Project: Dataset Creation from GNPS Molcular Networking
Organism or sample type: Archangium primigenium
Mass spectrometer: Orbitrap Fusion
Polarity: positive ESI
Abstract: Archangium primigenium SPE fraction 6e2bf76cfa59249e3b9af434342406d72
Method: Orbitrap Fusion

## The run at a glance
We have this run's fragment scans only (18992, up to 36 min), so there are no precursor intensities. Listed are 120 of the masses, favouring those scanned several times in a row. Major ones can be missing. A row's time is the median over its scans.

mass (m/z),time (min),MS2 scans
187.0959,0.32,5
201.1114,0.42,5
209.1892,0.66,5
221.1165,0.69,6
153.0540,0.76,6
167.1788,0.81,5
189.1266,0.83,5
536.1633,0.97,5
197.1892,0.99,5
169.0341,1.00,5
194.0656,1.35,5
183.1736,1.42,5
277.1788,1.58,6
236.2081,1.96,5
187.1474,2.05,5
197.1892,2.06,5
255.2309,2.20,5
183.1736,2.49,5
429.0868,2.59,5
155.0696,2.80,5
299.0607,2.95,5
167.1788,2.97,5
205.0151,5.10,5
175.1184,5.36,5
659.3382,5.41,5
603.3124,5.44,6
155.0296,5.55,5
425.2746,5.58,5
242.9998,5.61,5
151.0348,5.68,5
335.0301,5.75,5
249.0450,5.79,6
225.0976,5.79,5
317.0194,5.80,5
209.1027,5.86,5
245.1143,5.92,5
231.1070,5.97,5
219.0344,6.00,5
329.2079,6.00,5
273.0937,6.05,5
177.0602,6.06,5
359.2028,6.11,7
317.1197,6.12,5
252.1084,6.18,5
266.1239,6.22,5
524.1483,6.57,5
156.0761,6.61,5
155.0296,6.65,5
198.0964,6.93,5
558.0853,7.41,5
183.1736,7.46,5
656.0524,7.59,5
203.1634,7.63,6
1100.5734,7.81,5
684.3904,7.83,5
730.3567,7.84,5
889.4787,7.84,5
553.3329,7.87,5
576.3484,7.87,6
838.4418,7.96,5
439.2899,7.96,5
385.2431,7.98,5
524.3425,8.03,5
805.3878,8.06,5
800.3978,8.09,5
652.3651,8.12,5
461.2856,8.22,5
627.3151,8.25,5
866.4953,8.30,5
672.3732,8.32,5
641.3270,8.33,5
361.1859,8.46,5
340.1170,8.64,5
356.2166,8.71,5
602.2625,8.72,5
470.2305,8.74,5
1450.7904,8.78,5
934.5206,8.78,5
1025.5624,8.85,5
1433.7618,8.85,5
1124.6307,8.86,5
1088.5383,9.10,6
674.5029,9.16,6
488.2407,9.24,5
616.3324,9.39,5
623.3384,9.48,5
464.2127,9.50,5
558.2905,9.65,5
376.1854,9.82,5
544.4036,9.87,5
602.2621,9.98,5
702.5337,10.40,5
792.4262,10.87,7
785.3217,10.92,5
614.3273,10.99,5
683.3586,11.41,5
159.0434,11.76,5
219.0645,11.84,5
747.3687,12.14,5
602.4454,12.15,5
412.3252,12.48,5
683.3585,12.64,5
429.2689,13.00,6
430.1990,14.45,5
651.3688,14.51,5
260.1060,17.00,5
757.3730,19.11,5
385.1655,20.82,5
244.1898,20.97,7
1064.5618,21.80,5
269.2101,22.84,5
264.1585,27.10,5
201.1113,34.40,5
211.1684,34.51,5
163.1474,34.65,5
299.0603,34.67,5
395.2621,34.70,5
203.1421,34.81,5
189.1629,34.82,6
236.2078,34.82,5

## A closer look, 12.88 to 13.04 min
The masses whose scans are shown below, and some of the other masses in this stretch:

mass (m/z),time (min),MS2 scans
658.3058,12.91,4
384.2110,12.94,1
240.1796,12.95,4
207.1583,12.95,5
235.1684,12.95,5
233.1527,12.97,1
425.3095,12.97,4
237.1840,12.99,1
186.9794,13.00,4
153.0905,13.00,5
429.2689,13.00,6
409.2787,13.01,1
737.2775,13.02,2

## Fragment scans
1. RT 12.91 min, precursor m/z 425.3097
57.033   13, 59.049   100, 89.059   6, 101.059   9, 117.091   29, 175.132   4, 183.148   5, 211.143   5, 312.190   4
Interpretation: [M+H]+ of C21H44O8. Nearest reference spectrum PPG (7), CC(O)COC(C)COC(C)COC(C)COC(C)COC(C)COC(C)CO; the fit is partial, so an isomer is as likely.
Peak formulas, by exact mass: m/z 175.132 C9H19O3+; m/z 117.091 C6H13O2+; m/z 89.059 C4H9O2+; m/z 59.049 C3H7O+; m/z 57.033 C3H5O+

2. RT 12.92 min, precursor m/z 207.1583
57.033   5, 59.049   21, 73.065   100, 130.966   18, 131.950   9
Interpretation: Ion C10H23O4+, likely [M+H]+ of C10H22O4; structure open.
Possible structures for C10H22O4 [M+H]+ (probability): COCC(C)OCC(C)OCC(C)O 37%; 2-[2-(2-methoxypropoxy)propoxy]propan-1-ol, COC(C)COC(C)COC(C)CO 7%; 1-[2-(2-methoxypropoxy)propoxy]propan-2-ol, COC(C)COC(C)COCC(C)O 5%; other 51%
Peak formulas, by exact mass: m/z 73.065 C4H9O+; m/z 59.049 C3H7O+; m/z 57.033 C3H5O+

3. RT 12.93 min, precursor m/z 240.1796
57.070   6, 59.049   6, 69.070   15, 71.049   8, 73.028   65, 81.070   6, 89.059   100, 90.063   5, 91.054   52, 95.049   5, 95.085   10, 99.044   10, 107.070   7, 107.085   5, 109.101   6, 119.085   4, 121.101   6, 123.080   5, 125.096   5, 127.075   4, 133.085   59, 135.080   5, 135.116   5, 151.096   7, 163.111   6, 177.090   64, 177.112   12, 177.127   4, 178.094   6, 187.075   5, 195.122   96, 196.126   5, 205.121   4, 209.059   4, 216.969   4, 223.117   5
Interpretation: Ion C10H26NO5+, likely [M+NH4]+ of C10H22O5; structure open.
Peak formulas, by exact mass: m/z 195.122 C8H19O5+ (C2H7N lost); m/z 177.112 C8H17O4+; m/z 151.096 C6H15O4+ (C4H11NO lost); m/z 127.075 C7H11O2+; m/z 125.096 C8H13O+; m/z 123.080 C8H11O+; m/z 121.101 C9H13+; m/z 119.085 C9H11+; m/z 109.101 C8H13+; m/z 107.085 C8H11+; m/z 107.070 C4H11O3+; m/z 99.044 C5H7O2+; m/z 95.085 C7H11+; m/z 95.049 C6H7O+; m/z 91.054 C7H7+; m/z 89.059 C4H9O2+; m/z 81.070 C6H9+; m/z 73.028 C3H5O2+; m/z 71.049 C4H7O+; m/z 69.070 C5H9+; m/z 59.049 C3H7O+; m/z 57.070 C4H9+

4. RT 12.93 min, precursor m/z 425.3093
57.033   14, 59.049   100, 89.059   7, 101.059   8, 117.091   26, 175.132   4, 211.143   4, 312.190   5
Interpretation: Formula C21H44O8, ion [M+H]+. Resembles PPG (7) (CC(O)COC(C)COC(C)COC(C)COC(C)COC(C)COC(C)CO) but not peak for peak; possibly an isomer.
Peak formulas, by exact mass: m/z 175.132 C9H19O3+; m/z 117.091 C6H13O2+; m/z 89.059 C4H9O2+; m/z 59.049 C3H7O+; m/z 57.033 C3H5O+

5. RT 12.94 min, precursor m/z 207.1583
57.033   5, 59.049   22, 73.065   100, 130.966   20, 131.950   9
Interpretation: Ion C10H23O4+, likely [M+H]+ of C10H22O4; structure open.
Possible structures for C10H22O4 [M+H]+ (probability): COCC(C)OCC(C)OCC(C)O 37%; 2-[2-(2-methoxypropoxy)propoxy]propan-1-ol, COC(C)COC(C)COC(C)CO 7%; 1-[2-(2-methoxypropoxy)propoxy]propan-2-ol, COC(C)COC(C)COCC(C)O 5%; other 51%
Peak formulas, by exact mass: m/z 73.065 C4H9O+; m/z 59.049 C3H7O+; m/z 57.033 C3H5O+

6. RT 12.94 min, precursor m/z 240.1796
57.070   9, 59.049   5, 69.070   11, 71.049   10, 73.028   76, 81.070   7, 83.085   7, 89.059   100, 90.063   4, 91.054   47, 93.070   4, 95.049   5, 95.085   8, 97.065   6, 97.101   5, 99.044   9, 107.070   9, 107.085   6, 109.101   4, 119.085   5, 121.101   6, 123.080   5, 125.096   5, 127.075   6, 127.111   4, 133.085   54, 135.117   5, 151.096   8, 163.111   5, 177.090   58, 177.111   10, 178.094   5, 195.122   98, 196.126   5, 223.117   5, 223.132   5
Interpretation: Ion C10H26NO5+, likely [M+NH4]+ of C10H22O5; structure open.
Peak formulas, by exact mass: m/z 195.122 C8H19O5+ (C2H7N lost); m/z 177.111 C8H17O4+; m/z 151.096 C6H15O4+ (C4H11NO lost); m/z 127.111 C8H15O+; m/z 127.075 C7H11O2+; m/z 125.096 C8H13O+; m/z 123.080 C8H11O+; m/z 121.101 C9H13+; m/z 119.085 C9H11+; m/z 109.101 C8H13+; m/z 107.085 C8H11+; m/z 107.070 C4H11O3+; m/z 99.044 C5H7O2+; m/z 97.101 C7H13+; m/z 97.065 C6H9O+; m/z 95.085 C7H11+; m/z 95.049 C6H7O+; m/z 93.070 C7H9+; m/z 91.054 C7H7+; m/z 89.059 C4H9O2+; m/z 83.085 C6H11+; m/z 81.070 C6H9+; m/z 73.028 C3H5O2+; m/z 71.049 C4H7O+; m/z 69.070 C5H9+; m/z 59.049 C3H7O+; m/z 57.070 C4H9+

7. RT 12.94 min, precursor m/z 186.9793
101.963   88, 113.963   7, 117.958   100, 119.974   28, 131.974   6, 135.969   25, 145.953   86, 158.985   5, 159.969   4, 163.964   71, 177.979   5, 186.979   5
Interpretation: Likely inorganic or metal-containing ion.

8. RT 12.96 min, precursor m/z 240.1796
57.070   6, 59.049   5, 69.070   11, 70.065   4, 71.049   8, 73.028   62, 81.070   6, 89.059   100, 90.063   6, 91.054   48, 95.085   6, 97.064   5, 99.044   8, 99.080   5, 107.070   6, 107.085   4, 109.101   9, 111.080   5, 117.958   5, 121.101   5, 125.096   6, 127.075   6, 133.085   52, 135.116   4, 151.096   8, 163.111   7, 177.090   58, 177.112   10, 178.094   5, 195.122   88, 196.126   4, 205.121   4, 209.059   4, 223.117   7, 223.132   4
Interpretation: Ion C10H26NO5+, likely [M+NH4]+ of C10H22O5; structure open.
Peak formulas, by exact mass: m/z 195.122 C8H19O5+ (C2H7N lost); m/z 177.112 C8H17O4+; m/z 151.096 C6H15O4+ (C4H11NO lost); m/z 127.075 C7H11O2+; m/z 125.096 C8H13O+; m/z 121.101 C9H13+; m/z 111.080 C7H11O+; m/z 109.101 C8H13+; m/z 107.085 C8H11+; m/z 107.070 C4H11O3+; m/z 99.080 C6H11O+; m/z 99.044 C5H7O2+; m/z 97.064 C6H9O+; m/z 95.085 C7H11+; m/z 91.054 C7H7+; m/z 89.059 C4H9O2+; m/z 81.070 C6H9+; m/z 73.028 C3H5O2+; m/z 71.049 C4H7O+; m/z 69.070 C5H9+; m/z 59.049 C3H7O+; m/z 57.070 C4H9+

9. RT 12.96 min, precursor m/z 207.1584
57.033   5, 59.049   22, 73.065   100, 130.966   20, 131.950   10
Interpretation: Ion C10H23O4+, likely [M+H]+ of C10H22O4; structure open. Class: Organooxygen compounds.
Possible structures for C10H22O4 [M+H]+ (probability): COCC(C)OCC(C)OCC(C)O 37%; 2-[2-(2-methoxypropoxy)propoxy]propan-1-ol, COC(C)COC(C)COC(C)CO 7%; 1-[2-(2-methoxypropoxy)propoxy]propan-2-ol, COC(C)COC(C)COCC(C)O 5%; other 51%
Peak formulas, by exact mass: m/z 73.065 C4H9O+; m/z 59.049 C3H7O+; m/z 57.033 C3H5O+

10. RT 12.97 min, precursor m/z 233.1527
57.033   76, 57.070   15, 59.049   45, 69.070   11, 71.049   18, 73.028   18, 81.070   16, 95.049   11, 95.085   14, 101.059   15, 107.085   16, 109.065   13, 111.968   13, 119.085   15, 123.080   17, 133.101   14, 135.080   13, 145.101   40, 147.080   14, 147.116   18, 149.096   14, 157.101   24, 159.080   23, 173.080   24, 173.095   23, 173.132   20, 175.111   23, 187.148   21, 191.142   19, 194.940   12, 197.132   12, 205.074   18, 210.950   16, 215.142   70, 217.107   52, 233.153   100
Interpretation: Ion formula C15H21O2+; adduct and structure open.
Peak formulas, by exact mass: m/z 233.153 C15H21O2+ (precursor); m/z 215.142 C15H19O+ (H2O lost); m/z 197.132 C15H17+ (2 H2O lost); m/z 191.142 C13H19O+ (C2H2O lost); m/z 187.148 C14H19+ (CH2O2 lost); m/z 175.111 C12H15O+ (C3H6O lost); m/z 173.132 C13H17+ (C2H4O2 lost); m/z 173.095 C12H13O+ (C3H8O lost); m/z 159.080 C11H11O+ (C4H10O lost); m/z 157.101 C12H13+ (C3H8O2 lost); m/z 149.096 C10H13O+ (C5H8O lost); m/z 147.116 C11H15+ (C4H6O2 lost); m/z 147.080 C10H11O+ (C5H10O lost); m/z 145.101 C11H13+ (C4H8O2 lost); m/z 135.080 C9H11O+ (C6H10O lost); m/z 133.101 C10H13+; m/z 123.080 C8H11O+; m/z 119.085 C9H11+; m/z 109.065 C7H9O+; m/z 107.085 C8H11+; m/z 101.059 C5H9O2+; m/z 95.085 C7H11+; m/z 95.049 C6H7O+; m/z 81.070 C6H9+; m/z 73.028 C3H5O2+; m/z 71.049 C4H7O+; m/z 69.070 C5H9+; m/z 59.049 C3H7O+; m/z 57.070 C4H9+; m/z 57.033 C3H5O+

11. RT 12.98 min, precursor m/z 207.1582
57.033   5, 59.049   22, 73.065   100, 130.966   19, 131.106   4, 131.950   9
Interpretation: Ion C10H23O4+, likely [M+H]+ of C10H22O4; structure open.
Possible structures for C10H22O4 [M+H]+ (probability): COCC(C)OCC(C)OCC(C)O 37%; 2-[2-(2-methoxypropoxy)propoxy]propan-1-ol, COC(C)COC(C)COC(C)CO 7%; 1-[2-(2-methoxypropoxy)propoxy]propan-2-ol, COC(C)COC(C)COCC(C)O 5%; other 51%
Peak formulas, by exact mass: m/z 131.106 C7H15O2+ (C3H8O2 lost); m/z 73.065 C4H9O+; m/z 59.049 C3H7O+; m/z 57.033 C3H5O+

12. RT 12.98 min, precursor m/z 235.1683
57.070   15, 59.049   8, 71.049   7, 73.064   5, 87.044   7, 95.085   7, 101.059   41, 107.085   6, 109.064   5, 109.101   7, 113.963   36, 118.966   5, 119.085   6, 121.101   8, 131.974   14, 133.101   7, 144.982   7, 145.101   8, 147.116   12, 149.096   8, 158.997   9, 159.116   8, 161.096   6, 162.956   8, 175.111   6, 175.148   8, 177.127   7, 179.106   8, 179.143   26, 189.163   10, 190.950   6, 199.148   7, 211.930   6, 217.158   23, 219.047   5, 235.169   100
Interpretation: Ion C15H23O2+, likely [M+H]+ of C15H22O2; structure open.
Peak formulas, by exact mass: m/z 235.169 C15H23O2+ (precursor); m/z 217.158 C15H21O+ (H2O lost); m/z 199.148 C15H19+ (2 H2O lost); m/z 189.163 C14H21+ (CH2O2 lost); m/z 179.143 C12H19O+ (C3H4O lost); m/z 179.106 C11H15O2+ (C4H8 lost); m/z 177.127 C12H17O+ (C3H6O lost); m/z 175.148 C13H19+ (C2H4O2 lost); m/z 175.111 C12H15O+ (C3H8O lost); m/z 161.096 C11H13O+ (C4H10O lost); m/z 159.116 C12H15+ (C3H8O2 lost); m/z 149.096 C10H13O+ (C5H10O lost); m/z 147.116 C11H15+ (C4H8O2 lost); m/z 145.101 C11H13+ (C4H10O2 lost); m/z 133.101 C10H13+; m/z 121.101 C9H13+; m/z 119.085 C9H11+; m/z 109.101 C8H13+; m/z 109.064 C7H9O+; m/z 107.085 C8H11+; m/z 101.059 C5H9O2+; m/z 95.085 C7H11+; m/z 87.044 C4H7O2+; m/z 73.064 C4H9O+; m/z 71.049 C4H7O+; m/z 59.049 C3H7O+; m/z 57.070 C4H9+

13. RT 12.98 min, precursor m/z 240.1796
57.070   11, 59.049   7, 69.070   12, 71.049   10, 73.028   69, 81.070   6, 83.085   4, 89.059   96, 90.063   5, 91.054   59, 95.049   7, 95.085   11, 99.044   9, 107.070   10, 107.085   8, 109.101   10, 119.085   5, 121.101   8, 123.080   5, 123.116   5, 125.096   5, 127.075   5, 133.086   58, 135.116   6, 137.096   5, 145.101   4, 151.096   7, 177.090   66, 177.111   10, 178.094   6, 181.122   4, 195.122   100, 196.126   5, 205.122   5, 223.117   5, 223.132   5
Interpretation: Ion C10H26NO5+, likely [M+NH4]+ of C10H22O5; structure open.
Peak formulas, by exact mass: m/z 195.122 C8H19O5+ (C2H7N lost); m/z 177.111 C8H17O4+; m/z 151.096 C6H15O4+ (C4H11NO lost); m/z 137.096 C9H13O+; m/z 127.075 C7H11O2+; m/z 125.096 C8H13O+; m/z 123.116 C9H15+; m/z 123.080 C8H11O+; m/z 121.101 C9H13+; m/z 119.085 C9H11+; m/z 109.101 C8H13+; m/z 107.085 C8H11+; m/z 107.070 C4H11O3+; m/z 99.044 C5H7O2+; m/z 95.085 C7H11+; m/z 95.049 C6H7O+; m/z 91.054 C7H7+; m/z 89.059 C4H9O2+; m/z 83.085 C6H11+; m/z 81.070 C6H9+; m/z 73.028 C3H5O2+; m/z 71.049 C4H7O+; m/z 69.070 C5H9+; m/z 59.049 C3H7O+; m/z 57.070 C4H9+

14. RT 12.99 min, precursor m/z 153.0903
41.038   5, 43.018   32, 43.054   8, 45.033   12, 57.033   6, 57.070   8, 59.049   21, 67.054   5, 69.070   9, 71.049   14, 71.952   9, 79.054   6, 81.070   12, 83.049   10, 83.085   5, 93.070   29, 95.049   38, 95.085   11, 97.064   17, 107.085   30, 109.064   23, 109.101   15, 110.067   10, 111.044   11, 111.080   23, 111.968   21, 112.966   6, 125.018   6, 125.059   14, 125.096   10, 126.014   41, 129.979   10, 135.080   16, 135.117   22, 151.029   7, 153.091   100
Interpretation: Ion C9H13O2+, likely [M+H]+ of C9H12O2; structure open.
Peak formulas, by exact mass: m/z 153.091 C9H13O2+ (precursor); m/z 135.080 C9H11O+ (H2O lost); m/z 125.096 C8H13O+ (CO lost); m/z 125.059 C7H9O2+ (C2H4 lost); m/z 111.080 C7H11O+ (C2H2O lost); m/z 111.044 C6H7O2+ (C3H6 lost); m/z 109.101 C8H13+ (CO2 lost); m/z 109.064 C7H9O+ (C2H4O lost); m/z 107.085 C8H11+ (CH2O2 lost); m/z 97.064 C6H9O+ (C3H4O lost); m/z 95.085 C7H11+ (C2H2O2 lost); m/z 95.049 C6H7O+ (C3H6O lost); m/z 93.070 C7H9+ (C2H4O2 lost); m/z 83.085 C6H11+ (C3H2O2 lost); m/z 83.049 C5H7O+ (C4H6O lost); m/z 81.070 C6H9+ (C3H4O2 lost); m/z 79.054 C6H7+ (C3H6O2 lost); m/z 71.049 C4H7O+ (C5H6O lost); m/z 69.070 C5H9+ (C4H4O2 lost); m/z 67.054 C5H7+ (C4H6O2 lost); m/z 59.049 C3H7O+ (C6H6O lost); m/z 57.070 C4H9+ (C5H4O2 lost); m/z 57.033 C3H5O+ (C6H8O lost); m/z 45.033 C2H5O+; m/z 43.054 C3H7+; m/z 43.018 C2H3O+; m/z 41.038 C3H5+

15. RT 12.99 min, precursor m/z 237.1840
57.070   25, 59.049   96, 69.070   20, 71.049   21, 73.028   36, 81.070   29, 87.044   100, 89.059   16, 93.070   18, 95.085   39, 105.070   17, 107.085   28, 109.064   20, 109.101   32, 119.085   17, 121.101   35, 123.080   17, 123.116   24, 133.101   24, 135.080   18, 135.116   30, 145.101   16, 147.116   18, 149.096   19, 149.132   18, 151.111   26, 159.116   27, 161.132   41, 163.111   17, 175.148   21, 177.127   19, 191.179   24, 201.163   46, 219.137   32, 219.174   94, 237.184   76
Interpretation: Ion C15H25O2+, likely [M+H]+ of C15H24O2; structure open.
Peak formulas, by exact mass: m/z 237.184 C15H25O2+ (precursor); m/z 219.174 C15H23O+ (H2O lost); m/z 201.163 C15H21+ (2 H2O lost); m/z 191.179 C14H23+ (CH2O2 lost); m/z 177.127 C12H17O+ (C3H8O lost); m/z 175.148 C13H19+ (C2H6O2 lost); m/z 163.111 C11H15O+ (C4H10O lost); m/z 161.132 C12H17+ (C3H8O2 lost); m/z 159.116 C12H15+; m/z 151.111 C10H15O+ (C5H10O lost); m/z 149.132 C11H17+ (C4H8O2 lost); m/z 149.096 C10H13O+ (C5H12O lost); m/z 147.116 C11H15+ (C4H10O2 lost); m/z 135.116 C10H15+; m/z 135.080 C9H11O+; m/z 133.101 C10H13+; m/z 123.116 C9H15+; m/z 123.080 C8H11O+; m/z 121.101 C9H13+; m/z 119.085 C9H11+; m/z 109.101 C8H13+; m/z 109.064 C7H9O+; m/z 107.085 C8H11+; m/z 105.070 C8H9+; m/z 95.085 C7H11+; m/z 93.070 C7H9+; m/z 87.044 C4H7O2+; m/z 81.070 C6H9+; m/z 73.028 C3H5O2+; m/z 71.049 C4H7O+; m/z 69.070 C5H9+; m/z 59.049 C3H7O+; m/z 57.070 C4H9+

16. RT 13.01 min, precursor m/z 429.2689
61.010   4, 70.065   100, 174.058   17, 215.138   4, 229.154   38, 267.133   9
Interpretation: Ion formula probably C20H37N4O6+.
Peak formulas, by exact mass: m/z 267.133 C13H19N2O4+; m/z 229.154 C11H21N2O3+; m/z 215.138 C10H19N2O3+; m/z 70.065 C4H8N+

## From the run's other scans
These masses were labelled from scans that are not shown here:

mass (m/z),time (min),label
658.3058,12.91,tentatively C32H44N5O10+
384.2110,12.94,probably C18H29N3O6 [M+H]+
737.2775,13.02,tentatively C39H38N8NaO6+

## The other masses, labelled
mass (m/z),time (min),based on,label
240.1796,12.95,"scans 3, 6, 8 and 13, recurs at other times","probably C10H22O5 [M+NH4]+ (perhaps background, or a peak's tail)"
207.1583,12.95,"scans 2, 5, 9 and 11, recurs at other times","probably C10H22O4 [M+H]+ (perhaps background, or a peak's tail)"
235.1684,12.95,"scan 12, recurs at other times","probably C15H22O2 [M+H]+ (perhaps background, or a peak's tail)"
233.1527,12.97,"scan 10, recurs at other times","C15H21O2+ (perhaps background, or a peak's tail)"
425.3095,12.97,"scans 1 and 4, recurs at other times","tentatively PPG (7) or an isomer, C21H44O8 [M+H]+, usually a lab contaminant (perhaps background, or a peak's tail)"
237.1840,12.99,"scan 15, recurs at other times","probably C15H24O2 [M+H]+ (perhaps background, or a peak's tail)"
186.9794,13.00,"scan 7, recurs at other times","probably an inorganic or metal-containing ion (perhaps background, or a peak's tail)"
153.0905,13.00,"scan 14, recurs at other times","probably C9H12O2 [M+H]+ (perhaps background, or a peak's tail)"
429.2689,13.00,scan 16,tentatively C20H37N4O6+
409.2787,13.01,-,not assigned